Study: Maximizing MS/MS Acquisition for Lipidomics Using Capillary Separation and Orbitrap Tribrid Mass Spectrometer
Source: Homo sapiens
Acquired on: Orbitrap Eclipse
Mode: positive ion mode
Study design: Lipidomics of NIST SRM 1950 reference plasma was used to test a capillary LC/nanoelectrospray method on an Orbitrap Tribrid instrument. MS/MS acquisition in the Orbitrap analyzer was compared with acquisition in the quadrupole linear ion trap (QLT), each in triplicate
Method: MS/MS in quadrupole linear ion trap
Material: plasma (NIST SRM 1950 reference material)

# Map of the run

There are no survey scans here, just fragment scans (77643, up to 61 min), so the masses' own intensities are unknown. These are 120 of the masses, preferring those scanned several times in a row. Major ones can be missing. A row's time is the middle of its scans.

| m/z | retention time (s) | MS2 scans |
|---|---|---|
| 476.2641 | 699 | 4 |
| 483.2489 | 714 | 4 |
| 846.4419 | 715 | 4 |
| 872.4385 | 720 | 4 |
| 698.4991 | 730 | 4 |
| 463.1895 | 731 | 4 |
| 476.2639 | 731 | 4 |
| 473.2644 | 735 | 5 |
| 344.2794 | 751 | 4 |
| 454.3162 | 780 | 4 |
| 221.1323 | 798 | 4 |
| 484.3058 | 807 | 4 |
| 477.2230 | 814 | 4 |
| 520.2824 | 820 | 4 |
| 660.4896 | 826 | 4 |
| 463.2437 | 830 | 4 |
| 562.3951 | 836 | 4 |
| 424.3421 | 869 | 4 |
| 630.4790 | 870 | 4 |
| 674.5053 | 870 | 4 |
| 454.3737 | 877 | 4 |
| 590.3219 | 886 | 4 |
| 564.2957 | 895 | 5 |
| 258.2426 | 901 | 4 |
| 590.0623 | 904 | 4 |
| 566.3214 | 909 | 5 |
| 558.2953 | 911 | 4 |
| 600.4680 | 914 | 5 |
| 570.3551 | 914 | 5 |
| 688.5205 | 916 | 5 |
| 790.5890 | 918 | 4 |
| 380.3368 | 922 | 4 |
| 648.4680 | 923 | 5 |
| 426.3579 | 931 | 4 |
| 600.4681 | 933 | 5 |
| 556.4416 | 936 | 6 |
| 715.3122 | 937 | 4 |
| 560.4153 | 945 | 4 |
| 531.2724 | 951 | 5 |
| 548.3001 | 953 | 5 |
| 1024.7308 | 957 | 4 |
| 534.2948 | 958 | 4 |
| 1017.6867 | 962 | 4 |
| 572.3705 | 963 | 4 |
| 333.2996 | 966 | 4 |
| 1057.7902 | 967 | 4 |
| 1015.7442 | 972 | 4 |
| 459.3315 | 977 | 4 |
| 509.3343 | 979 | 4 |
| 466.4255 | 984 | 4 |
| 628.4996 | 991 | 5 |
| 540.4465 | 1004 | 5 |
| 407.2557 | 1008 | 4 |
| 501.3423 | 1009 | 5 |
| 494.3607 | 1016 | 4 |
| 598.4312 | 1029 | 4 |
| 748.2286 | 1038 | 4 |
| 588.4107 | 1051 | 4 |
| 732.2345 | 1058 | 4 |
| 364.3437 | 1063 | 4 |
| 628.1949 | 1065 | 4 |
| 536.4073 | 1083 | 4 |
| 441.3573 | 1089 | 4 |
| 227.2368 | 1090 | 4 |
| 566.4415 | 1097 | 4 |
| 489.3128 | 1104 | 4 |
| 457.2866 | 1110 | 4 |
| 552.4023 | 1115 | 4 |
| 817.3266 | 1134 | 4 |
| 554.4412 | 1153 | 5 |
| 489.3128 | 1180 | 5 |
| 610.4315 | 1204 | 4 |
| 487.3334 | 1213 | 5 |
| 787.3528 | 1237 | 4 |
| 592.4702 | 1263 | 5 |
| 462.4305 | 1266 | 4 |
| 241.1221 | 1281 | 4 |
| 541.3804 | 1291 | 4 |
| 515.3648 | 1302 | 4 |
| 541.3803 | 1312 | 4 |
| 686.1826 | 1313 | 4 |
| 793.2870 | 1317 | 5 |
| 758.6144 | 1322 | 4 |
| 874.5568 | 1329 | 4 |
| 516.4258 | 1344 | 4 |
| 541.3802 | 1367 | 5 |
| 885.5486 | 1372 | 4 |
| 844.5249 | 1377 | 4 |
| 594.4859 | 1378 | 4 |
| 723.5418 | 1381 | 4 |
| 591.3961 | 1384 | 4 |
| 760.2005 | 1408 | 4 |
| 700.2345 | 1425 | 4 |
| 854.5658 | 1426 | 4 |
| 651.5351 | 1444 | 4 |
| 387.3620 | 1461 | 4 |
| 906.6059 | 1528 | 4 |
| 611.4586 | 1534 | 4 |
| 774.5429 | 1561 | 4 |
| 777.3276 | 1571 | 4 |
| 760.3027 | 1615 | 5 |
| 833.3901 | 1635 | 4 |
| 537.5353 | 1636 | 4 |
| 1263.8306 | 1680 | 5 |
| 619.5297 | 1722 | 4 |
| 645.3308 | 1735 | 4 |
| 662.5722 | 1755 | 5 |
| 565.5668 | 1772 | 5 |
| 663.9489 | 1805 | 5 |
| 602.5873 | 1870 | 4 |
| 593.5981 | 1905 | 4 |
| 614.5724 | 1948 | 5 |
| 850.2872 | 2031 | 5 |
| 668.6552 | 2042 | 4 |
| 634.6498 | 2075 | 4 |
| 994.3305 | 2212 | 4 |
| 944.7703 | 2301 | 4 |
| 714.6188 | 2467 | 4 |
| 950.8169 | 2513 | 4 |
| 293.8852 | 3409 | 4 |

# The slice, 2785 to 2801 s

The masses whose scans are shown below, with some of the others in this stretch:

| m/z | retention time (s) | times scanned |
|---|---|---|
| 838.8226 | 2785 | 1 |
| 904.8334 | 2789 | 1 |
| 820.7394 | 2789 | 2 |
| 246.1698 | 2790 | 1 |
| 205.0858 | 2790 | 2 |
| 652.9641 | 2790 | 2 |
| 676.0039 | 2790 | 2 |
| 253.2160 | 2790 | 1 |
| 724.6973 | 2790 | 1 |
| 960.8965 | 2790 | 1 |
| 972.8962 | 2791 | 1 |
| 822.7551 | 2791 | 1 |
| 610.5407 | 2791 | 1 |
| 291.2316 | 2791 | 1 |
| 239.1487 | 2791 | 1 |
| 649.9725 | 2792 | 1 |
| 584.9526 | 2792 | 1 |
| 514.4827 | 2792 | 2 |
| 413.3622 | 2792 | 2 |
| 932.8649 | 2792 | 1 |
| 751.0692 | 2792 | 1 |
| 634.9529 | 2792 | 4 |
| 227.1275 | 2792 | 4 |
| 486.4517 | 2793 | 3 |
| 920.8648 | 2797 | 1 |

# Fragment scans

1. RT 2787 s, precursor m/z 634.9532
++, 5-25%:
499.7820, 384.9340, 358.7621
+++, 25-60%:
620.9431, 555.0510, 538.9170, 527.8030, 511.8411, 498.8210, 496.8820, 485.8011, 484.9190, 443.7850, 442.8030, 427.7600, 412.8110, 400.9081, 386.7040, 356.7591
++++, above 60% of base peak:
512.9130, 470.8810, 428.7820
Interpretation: Likely inorganic or metal-containing ion. Estimated probability 0.65.

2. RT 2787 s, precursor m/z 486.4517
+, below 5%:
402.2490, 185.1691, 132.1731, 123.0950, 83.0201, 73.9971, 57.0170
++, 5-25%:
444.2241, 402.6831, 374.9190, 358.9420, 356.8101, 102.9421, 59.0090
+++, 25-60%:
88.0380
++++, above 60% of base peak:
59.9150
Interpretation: Tentative composition C29H60NO4+. Some main peaks are unassigned, so the spectrum may be mixed.

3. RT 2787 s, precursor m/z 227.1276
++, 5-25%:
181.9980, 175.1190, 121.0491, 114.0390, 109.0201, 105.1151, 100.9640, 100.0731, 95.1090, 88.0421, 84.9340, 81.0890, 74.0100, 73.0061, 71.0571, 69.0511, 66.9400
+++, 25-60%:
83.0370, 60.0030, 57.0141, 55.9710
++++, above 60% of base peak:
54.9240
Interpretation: Composition C12H19O4+; not identified further. A better scan would help confirm this. Some main peaks are unassigned, so the spectrum may be mixed.

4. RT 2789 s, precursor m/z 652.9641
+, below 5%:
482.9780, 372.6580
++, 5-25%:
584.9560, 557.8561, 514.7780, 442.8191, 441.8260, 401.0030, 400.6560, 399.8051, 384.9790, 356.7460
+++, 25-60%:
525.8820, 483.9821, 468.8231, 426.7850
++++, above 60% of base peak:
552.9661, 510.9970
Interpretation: Likely inorganic or metal-containing ion. Estimated probability 0.65.

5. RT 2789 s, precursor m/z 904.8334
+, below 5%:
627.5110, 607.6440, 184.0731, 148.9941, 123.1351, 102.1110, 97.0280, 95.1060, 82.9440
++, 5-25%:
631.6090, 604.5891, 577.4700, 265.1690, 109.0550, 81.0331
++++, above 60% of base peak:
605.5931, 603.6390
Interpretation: Tentative composition C57H110NO6+.

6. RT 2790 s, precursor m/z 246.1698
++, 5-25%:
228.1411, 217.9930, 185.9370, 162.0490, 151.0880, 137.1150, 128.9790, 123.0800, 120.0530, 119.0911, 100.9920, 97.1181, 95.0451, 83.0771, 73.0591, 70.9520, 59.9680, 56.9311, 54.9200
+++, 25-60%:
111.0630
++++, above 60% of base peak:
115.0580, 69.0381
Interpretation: Tentative composition C12H24NO4+. Some main peaks are unassigned, so the spectrum may be mixed.

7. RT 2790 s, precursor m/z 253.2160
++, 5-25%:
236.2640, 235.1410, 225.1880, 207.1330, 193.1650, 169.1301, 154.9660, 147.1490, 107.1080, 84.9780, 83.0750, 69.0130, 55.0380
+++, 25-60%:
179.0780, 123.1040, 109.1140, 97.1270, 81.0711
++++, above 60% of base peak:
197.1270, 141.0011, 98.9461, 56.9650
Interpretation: Formula: undetermined. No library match.

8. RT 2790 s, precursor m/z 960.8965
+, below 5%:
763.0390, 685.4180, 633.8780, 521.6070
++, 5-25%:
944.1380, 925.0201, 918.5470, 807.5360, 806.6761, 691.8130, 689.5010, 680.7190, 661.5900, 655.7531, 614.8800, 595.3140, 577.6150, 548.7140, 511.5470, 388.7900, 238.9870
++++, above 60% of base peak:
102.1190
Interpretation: Tentative composition C61H118NO6+. Some main peaks are unassigned, so the spectrum may be mixed.

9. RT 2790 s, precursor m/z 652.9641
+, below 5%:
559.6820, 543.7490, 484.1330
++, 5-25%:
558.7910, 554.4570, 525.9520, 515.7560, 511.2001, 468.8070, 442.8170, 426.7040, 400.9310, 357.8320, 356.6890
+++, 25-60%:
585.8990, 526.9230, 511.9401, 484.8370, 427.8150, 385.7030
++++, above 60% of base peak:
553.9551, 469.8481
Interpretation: Likely inorganic or metal-containing ion. Estimated probability 0.65.

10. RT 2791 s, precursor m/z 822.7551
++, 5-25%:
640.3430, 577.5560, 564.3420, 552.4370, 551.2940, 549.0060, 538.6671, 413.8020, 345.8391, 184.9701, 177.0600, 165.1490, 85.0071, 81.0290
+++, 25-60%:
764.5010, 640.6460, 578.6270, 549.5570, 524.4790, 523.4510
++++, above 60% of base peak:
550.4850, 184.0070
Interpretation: Tentative composition C51H100NO6+.

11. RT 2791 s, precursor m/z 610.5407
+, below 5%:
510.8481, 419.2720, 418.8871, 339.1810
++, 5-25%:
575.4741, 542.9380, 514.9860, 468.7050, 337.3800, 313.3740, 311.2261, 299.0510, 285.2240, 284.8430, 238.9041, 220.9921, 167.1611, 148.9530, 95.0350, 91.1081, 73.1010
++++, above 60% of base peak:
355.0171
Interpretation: Formula: undetermined. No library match.

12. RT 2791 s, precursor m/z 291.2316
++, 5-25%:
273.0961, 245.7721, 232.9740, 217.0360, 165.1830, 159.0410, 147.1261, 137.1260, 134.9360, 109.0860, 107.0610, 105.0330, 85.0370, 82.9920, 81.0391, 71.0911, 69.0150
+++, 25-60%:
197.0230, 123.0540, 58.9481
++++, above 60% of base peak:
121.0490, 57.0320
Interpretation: Formula: undetermined. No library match.

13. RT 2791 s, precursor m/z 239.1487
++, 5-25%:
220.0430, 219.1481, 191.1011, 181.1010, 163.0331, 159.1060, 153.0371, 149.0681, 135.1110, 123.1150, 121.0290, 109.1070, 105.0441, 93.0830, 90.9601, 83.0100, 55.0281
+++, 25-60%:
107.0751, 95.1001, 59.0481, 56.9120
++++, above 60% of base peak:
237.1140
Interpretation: Formula: undetermined. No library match.

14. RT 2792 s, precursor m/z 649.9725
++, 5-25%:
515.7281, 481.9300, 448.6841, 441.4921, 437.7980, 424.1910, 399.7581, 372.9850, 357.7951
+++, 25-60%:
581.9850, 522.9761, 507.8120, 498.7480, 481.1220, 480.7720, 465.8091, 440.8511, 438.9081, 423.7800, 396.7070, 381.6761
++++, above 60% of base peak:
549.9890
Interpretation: Likely inorganic or metal-containing ion. Estimated probability 0.65.

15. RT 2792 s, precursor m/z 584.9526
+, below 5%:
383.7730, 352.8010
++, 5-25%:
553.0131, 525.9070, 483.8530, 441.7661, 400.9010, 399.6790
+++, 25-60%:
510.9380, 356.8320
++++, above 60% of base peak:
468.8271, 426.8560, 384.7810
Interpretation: Likely inorganic or metal-containing ion. Estimated probability 0.65.

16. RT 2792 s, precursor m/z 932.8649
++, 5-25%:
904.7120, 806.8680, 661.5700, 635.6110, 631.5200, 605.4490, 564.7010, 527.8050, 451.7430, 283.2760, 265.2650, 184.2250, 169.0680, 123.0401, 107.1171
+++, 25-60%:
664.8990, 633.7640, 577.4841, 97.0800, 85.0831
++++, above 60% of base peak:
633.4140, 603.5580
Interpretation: Tentative composition C59H114NO6+. Some main peaks are unassigned, so the spectrum may be mixed.

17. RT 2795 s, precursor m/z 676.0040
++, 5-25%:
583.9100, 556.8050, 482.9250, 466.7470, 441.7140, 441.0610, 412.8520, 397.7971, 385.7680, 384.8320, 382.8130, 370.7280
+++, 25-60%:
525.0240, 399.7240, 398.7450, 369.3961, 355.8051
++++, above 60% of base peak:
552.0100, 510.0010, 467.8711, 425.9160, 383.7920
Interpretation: Likely inorganic or metal-containing ion. Estimated probability 0.65.

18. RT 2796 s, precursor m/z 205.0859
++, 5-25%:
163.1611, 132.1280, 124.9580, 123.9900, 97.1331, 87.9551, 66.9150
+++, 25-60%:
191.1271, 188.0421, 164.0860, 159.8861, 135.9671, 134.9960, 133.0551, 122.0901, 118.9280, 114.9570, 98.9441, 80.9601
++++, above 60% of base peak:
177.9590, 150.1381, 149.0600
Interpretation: Tentative composition C12H13O3+. Some main peaks are unassigned, so the spectrum may be mixed.

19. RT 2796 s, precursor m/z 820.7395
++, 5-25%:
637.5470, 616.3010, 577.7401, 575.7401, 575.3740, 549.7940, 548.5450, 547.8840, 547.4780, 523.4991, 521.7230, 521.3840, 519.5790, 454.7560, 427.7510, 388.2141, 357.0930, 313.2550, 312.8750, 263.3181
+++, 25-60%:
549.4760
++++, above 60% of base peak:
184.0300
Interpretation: Tentative composition C51H98NO6+.

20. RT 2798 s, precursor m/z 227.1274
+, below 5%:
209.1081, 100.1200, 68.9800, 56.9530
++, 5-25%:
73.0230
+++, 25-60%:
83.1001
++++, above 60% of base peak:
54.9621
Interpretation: Tentative composition C12H19O4+. A better scan would help confirm this. Some main peaks are unassigned, so the spectrum may be mixed.

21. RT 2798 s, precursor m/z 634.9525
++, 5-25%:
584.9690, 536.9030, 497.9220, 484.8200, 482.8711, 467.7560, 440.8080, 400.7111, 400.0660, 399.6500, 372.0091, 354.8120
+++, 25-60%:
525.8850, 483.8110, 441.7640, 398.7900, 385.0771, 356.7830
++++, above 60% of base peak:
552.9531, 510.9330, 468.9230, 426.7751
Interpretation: Likely inorganic or metal-containing ion. Estimated probability 0.65.

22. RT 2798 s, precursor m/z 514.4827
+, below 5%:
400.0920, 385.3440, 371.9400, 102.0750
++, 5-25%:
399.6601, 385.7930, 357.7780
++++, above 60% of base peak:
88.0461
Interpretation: Tentative composition C31H64NO4+. A better scan would help confirm this. Some main peaks are unassigned, so the spectrum may be mixed.

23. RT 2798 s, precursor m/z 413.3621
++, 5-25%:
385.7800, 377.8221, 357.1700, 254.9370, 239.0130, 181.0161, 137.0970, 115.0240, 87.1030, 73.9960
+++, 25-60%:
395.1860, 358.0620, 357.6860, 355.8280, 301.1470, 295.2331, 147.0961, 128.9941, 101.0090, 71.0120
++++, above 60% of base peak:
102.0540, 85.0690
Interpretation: Formula: undetermined. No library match.

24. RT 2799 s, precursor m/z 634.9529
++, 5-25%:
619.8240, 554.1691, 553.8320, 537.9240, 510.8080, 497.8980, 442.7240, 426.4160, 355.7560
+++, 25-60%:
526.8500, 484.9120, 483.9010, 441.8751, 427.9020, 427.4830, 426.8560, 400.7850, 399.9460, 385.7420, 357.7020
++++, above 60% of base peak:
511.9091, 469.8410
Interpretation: Likely inorganic or metal-containing ion. Estimated probability 0.65.

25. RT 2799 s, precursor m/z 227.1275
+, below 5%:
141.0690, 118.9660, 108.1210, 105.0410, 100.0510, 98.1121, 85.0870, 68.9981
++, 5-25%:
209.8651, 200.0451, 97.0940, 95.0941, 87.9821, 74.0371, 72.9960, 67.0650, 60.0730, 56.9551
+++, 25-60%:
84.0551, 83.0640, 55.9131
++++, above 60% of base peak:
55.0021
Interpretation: Composition C12H19O4+; not identified further. A better scan would help confirm this. Some main peaks are unassigned, so the spectrum may be mixed.

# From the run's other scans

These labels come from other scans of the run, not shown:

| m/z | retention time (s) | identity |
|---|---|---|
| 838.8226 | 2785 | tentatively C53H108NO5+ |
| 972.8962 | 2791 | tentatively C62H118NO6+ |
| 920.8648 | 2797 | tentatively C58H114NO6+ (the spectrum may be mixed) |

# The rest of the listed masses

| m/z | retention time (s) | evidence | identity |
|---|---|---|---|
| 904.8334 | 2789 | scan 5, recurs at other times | tentatively C57H110NO6+ (perhaps background, or a peak's tail) |
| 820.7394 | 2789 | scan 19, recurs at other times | tentatively C51H98NO6+ (perhaps background, or a peak's tail) |
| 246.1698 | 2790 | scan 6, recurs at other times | tentatively C12H24NO4+ (the spectrum may be mixed) (perhaps background, or a peak's tail) |
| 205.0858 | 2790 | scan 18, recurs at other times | tentatively C12H13O3+ (the spectrum may be mixed) (perhaps background, or a peak's tail) |
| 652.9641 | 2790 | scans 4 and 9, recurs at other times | probably an inorganic or metal-containing ion (perhaps background, or a peak's tail) |
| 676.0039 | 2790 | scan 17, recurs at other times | probably an inorganic or metal-containing ion (perhaps background, or a peak's tail) |
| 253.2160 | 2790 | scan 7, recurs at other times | unknown (perhaps background, or a peak's tail) |
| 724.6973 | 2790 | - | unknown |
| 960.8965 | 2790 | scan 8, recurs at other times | tentatively C61H118NO6+ (the spectrum may be mixed) (perhaps background, or a peak's tail) |
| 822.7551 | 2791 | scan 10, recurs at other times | tentatively C51H100NO6+ (perhaps background, or a peak's tail) |
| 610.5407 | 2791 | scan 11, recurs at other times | unknown (perhaps background, or a peak's tail) |
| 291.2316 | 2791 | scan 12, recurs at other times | unknown (perhaps background, or a peak's tail) |
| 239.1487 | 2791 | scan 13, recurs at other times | unknown (perhaps background, or a peak's tail) |
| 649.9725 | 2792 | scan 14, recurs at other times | probably an inorganic or metal-containing ion (perhaps background, or a peak's tail) |
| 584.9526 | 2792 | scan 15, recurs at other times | probably an inorganic or metal-containing ion (perhaps background, or a peak's tail) |
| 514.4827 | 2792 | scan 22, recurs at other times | tentatively C31H64NO4+ (the spectrum may be mixed) (perhaps background, or a peak's tail) |
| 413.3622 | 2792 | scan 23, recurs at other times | unknown (perhaps background, or a peak's tail) |
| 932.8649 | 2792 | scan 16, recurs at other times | tentatively C59H114NO6+ (the spectrum may be mixed) (perhaps background, or a peak's tail) |
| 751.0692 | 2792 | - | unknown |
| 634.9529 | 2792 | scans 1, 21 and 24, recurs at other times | probably an inorganic or metal-containing ion (perhaps background, or a peak's tail) |
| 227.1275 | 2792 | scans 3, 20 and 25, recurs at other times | probably C12H19O4+ (the spectrum may be mixed) (perhaps background, or a peak's tail) |
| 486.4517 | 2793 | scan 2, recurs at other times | tentatively C29H60NO4+ (the spectrum may be mixed) (perhaps background, or a peak's tail) |